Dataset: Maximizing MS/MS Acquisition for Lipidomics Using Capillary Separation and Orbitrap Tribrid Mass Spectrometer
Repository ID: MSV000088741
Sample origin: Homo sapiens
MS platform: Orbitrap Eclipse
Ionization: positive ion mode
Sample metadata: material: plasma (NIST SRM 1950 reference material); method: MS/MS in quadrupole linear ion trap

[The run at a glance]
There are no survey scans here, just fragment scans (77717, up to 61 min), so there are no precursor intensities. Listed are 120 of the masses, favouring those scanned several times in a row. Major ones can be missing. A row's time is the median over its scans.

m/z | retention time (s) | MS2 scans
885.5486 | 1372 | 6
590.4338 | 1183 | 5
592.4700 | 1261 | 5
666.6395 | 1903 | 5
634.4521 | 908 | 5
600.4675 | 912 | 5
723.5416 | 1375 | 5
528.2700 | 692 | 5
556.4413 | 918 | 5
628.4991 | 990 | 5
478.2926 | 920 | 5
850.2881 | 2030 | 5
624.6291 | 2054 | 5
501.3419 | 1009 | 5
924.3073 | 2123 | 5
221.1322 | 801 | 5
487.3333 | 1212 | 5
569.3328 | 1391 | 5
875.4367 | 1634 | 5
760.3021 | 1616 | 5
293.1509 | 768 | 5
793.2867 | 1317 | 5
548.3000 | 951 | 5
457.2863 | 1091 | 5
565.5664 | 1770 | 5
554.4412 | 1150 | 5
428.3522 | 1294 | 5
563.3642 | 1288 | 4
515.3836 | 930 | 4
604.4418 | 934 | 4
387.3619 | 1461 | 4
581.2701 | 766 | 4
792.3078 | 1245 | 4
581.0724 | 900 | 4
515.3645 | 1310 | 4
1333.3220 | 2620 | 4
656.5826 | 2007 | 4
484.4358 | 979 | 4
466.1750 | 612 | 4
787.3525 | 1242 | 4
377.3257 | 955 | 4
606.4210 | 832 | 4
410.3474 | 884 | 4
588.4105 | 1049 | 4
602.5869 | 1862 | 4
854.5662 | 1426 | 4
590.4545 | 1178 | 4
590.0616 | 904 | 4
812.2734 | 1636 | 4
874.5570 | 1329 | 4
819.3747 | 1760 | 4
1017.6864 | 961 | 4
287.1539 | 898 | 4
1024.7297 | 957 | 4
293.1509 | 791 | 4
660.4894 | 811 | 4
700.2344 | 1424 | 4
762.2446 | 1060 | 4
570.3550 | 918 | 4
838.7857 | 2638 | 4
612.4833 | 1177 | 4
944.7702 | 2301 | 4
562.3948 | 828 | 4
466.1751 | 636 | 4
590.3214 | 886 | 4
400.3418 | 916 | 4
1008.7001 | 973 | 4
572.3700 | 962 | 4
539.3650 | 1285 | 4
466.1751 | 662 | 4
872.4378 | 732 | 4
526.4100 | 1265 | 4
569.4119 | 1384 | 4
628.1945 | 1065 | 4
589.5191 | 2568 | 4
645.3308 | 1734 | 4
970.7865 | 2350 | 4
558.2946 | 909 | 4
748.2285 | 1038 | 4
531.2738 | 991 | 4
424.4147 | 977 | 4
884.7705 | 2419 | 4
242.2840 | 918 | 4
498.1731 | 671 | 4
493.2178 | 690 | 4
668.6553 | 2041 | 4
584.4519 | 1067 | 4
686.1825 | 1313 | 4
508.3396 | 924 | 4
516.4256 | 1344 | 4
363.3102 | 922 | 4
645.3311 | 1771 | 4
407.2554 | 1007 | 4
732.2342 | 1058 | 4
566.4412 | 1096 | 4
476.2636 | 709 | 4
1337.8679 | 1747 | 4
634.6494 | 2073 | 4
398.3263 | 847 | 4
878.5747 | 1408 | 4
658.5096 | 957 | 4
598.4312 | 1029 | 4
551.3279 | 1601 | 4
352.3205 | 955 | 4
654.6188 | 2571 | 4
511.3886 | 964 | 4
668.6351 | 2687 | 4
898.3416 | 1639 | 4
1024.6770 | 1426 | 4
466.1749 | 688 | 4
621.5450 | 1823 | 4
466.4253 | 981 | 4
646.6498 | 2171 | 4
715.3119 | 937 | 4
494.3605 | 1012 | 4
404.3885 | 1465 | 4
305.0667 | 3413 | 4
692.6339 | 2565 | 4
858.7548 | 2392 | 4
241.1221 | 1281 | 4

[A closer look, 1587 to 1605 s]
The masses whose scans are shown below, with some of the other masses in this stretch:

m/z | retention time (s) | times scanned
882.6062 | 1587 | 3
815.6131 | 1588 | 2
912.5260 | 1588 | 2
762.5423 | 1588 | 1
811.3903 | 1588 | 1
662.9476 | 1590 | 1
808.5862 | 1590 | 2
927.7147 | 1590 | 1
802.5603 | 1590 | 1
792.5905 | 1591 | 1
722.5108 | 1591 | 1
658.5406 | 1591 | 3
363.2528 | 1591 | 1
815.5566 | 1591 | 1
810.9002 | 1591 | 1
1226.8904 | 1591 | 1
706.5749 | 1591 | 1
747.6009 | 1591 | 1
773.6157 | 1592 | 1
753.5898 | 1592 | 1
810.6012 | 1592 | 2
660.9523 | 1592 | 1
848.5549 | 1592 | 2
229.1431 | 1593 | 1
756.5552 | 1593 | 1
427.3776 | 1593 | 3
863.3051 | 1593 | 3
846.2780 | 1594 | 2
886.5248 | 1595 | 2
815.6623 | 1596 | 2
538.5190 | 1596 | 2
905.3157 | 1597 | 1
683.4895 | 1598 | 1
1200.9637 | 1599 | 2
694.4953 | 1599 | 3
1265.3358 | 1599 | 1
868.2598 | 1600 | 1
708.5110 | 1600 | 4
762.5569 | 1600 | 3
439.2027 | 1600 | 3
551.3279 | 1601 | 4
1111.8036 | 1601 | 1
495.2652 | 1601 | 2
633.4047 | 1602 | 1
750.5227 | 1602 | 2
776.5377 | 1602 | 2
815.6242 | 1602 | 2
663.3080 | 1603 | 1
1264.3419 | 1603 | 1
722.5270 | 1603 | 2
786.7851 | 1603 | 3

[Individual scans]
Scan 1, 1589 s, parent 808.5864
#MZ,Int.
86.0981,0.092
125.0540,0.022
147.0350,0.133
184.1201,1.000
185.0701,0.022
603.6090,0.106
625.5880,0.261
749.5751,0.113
Best ion formula, uncertain: C46H83NO8P+. Much of the strong signal is not assigned to this ion.

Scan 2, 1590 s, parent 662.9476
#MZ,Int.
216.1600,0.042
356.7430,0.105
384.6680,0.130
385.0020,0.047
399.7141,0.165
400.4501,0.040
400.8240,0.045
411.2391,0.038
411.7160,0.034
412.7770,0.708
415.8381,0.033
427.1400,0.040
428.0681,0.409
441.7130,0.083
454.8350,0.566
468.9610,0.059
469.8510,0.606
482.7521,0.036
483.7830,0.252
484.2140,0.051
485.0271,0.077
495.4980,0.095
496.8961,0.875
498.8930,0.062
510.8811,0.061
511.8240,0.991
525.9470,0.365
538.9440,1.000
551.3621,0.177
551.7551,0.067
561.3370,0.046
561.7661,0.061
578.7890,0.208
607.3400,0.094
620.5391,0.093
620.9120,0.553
Likely inorganic or metal-containing ion.

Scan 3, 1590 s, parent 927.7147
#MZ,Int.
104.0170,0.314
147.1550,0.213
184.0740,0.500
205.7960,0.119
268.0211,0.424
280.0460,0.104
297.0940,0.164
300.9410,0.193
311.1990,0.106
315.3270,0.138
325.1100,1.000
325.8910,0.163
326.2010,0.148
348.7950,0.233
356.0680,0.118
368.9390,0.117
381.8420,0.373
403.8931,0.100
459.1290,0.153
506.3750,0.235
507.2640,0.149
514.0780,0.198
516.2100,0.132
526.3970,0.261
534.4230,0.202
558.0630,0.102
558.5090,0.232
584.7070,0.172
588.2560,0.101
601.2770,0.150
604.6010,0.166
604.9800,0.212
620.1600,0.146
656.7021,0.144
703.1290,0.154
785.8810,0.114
Probably PC 44:4;O, C52H96NO9P, as [M+NH4]+.

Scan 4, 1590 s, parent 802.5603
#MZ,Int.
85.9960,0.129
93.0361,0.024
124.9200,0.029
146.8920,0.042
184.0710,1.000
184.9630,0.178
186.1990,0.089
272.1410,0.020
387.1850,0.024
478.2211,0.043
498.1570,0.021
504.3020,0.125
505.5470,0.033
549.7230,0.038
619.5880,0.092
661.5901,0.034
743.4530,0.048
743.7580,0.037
Best ion formula, uncertain: C43H81NO10P+.

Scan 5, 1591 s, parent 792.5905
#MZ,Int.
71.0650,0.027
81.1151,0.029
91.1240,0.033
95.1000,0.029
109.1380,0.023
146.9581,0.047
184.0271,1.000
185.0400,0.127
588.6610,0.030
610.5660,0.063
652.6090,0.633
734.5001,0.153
Best ion formula, uncertain: C46H83NO7P+.
Peak assignments: m/z 184.0271 C8H9O3P+•

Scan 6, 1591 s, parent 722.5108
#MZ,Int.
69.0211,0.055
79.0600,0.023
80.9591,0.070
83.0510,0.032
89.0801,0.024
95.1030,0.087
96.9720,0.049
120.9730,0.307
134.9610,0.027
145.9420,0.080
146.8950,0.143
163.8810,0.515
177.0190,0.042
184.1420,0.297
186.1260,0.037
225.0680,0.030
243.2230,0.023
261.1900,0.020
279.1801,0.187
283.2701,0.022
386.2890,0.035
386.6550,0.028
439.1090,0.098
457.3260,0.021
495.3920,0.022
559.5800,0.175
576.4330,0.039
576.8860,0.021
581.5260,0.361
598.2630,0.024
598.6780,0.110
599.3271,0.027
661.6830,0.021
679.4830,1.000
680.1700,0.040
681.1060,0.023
Best ion formula, uncertain: C39H74NNaO7P+. This ion alone may not settle the call. Much of the strong signal is not assigned to this ion.

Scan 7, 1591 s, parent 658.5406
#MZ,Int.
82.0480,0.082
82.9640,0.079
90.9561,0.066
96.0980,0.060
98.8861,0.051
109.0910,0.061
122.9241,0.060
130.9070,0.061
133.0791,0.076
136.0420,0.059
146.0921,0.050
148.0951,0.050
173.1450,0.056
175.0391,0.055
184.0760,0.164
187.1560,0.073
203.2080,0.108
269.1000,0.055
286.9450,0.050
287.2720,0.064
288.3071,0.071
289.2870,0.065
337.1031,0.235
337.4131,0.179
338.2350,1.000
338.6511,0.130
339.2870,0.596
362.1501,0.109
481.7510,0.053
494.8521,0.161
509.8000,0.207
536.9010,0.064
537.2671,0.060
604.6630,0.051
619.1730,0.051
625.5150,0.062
Best ion formula, uncertain: C41H72NO5+.

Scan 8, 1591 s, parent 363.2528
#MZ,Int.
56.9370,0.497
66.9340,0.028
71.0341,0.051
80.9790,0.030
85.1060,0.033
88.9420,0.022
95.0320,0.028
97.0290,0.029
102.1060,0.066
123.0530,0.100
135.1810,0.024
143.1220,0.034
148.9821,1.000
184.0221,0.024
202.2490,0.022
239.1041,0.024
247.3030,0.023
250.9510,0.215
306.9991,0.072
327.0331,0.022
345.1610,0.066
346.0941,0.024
Best ion formula, uncertain: C22H35O4+. Much of the strong signal is not assigned to this ion.

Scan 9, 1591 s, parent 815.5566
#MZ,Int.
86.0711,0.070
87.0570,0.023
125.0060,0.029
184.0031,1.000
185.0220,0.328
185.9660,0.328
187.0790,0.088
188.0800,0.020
Best ion formula, uncertain: C46H81NaO8P+. This ion alone may not settle the call.

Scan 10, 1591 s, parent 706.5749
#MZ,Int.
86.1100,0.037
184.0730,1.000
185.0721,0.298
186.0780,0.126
[M+H]+ of PC O-31:0, C39H80NO7P (rule-based lipid annotation).
Peak assignments: m/z 184.0730 C5H15NO4P+

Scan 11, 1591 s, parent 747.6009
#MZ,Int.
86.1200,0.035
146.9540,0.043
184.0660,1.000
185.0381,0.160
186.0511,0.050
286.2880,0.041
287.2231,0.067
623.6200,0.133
Best ion formula, uncertain: C41H84N2O7P+. This ion alone may not settle the call.

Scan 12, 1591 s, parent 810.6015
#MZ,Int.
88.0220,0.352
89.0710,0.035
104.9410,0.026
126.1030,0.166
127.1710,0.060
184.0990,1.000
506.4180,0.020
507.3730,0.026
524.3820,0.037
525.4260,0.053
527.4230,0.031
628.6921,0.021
Best ion formula, uncertain: C46H85NO8P+. Much of the strong signal is not assigned to this ion.

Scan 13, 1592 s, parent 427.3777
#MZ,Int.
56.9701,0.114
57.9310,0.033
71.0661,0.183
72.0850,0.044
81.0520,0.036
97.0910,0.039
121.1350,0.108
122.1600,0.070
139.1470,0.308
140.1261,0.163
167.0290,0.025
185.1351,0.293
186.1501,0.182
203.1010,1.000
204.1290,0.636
Composition C26H51O4+; not identified further. This scan alone may not settle the call. Much of the strong signal is not assigned to this ion.

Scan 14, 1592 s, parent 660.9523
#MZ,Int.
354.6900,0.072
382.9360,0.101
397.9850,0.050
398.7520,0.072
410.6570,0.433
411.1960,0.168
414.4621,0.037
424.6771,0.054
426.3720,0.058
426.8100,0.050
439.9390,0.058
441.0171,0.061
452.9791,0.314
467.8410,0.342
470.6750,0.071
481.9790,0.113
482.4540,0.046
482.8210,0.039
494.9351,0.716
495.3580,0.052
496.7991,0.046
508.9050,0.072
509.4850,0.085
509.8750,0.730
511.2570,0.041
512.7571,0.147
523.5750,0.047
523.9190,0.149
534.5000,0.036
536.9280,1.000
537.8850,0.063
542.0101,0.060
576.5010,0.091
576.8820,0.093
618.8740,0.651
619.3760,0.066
Likely inorganic or metal-containing ion.

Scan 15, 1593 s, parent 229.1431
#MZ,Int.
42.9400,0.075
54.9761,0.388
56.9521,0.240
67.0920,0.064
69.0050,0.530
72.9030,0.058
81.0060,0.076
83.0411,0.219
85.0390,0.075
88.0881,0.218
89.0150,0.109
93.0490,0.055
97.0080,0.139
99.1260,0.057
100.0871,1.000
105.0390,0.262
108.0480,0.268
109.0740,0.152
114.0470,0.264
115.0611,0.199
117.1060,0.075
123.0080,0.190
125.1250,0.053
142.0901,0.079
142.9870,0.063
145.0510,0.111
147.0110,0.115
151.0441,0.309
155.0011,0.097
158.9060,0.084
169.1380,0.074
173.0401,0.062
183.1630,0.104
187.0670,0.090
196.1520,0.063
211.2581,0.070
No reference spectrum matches. No confident formula.

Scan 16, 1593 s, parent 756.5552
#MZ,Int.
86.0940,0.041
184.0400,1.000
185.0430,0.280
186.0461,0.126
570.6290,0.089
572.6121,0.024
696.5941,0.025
Best ion formula, uncertain: C42H79NO8P+. This scan alone may not settle the call.

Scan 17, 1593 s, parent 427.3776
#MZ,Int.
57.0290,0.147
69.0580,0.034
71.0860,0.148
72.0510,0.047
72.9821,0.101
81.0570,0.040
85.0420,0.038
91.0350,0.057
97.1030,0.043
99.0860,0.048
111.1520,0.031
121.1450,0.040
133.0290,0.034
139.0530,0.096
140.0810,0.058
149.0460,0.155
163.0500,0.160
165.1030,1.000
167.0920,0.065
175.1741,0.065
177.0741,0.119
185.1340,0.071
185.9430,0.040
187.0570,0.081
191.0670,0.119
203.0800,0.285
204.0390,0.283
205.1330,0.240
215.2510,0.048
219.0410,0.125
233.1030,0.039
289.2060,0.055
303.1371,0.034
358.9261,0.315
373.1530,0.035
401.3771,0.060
Best ion formula, uncertain: C26H51O4+. This scan alone may not settle the call. Much of the strong signal is not assigned to this ion.

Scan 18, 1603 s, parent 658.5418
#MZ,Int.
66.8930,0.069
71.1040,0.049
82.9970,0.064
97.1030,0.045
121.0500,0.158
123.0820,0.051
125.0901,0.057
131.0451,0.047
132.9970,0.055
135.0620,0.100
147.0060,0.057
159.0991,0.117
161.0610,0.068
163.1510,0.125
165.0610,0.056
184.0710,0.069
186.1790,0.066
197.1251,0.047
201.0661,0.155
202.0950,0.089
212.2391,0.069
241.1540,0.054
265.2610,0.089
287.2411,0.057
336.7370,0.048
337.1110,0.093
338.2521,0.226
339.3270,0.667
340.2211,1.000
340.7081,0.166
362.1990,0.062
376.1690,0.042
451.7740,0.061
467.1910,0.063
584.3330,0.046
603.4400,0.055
Best ion formula, uncertain: C41H72NO5+. This scan alone may not settle the call.

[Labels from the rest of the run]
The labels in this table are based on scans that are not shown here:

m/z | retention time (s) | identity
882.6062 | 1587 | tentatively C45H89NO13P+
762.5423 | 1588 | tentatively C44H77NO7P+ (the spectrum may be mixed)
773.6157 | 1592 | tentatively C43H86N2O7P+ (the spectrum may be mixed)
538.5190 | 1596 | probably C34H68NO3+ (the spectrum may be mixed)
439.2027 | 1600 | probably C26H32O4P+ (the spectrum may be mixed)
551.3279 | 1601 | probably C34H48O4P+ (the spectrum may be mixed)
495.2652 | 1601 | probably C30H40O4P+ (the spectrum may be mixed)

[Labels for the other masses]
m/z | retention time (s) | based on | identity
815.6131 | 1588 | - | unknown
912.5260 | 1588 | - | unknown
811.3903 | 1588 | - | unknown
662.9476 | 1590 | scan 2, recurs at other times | probably an inorganic or metal-containing ion (perhaps background, or a peak's tail)
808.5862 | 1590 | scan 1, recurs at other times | tentatively C46H83NO8P+ (the spectrum may be mixed) (perhaps background, or a peak's tail)
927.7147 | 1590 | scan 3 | likely PC 44:4;O, C52H96NO9P [M+NH4]+
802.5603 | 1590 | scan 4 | tentatively C43H81NO10P+
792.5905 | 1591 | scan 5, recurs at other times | tentatively C46H83NO7P+ (perhaps background, or a peak's tail)
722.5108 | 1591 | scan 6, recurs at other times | tentatively C39H74NNaO7P+ (the spectrum may be mixed) (perhaps background, or a peak's tail)
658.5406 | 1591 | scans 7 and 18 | tentatively C41H72NO5+
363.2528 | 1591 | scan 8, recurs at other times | tentatively C22H35O4+ (the spectrum may be mixed) (perhaps background, or a peak's tail)
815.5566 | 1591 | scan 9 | tentatively C46H81NaO8P+
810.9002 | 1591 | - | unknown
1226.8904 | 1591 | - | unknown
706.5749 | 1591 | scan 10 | PC O-31:0, C39H80NO7P [M+H]+
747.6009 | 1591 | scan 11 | tentatively C41H84N2O7P+
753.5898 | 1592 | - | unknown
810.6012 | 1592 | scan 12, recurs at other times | tentatively C46H85NO8P+ (the spectrum may be mixed) (perhaps background, or a peak's tail)
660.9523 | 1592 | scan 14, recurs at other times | probably an inorganic or metal-containing ion (perhaps background, or a peak's tail)
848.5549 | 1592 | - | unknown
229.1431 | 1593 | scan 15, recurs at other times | unknown (perhaps background, or a peak's tail)
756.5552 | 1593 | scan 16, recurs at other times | tentatively C42H79NO8P+ (perhaps background, or a peak's tail)
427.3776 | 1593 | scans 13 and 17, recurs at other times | probably C26H51O4+ (the spectrum may be mixed) (perhaps background, or a peak's tail)
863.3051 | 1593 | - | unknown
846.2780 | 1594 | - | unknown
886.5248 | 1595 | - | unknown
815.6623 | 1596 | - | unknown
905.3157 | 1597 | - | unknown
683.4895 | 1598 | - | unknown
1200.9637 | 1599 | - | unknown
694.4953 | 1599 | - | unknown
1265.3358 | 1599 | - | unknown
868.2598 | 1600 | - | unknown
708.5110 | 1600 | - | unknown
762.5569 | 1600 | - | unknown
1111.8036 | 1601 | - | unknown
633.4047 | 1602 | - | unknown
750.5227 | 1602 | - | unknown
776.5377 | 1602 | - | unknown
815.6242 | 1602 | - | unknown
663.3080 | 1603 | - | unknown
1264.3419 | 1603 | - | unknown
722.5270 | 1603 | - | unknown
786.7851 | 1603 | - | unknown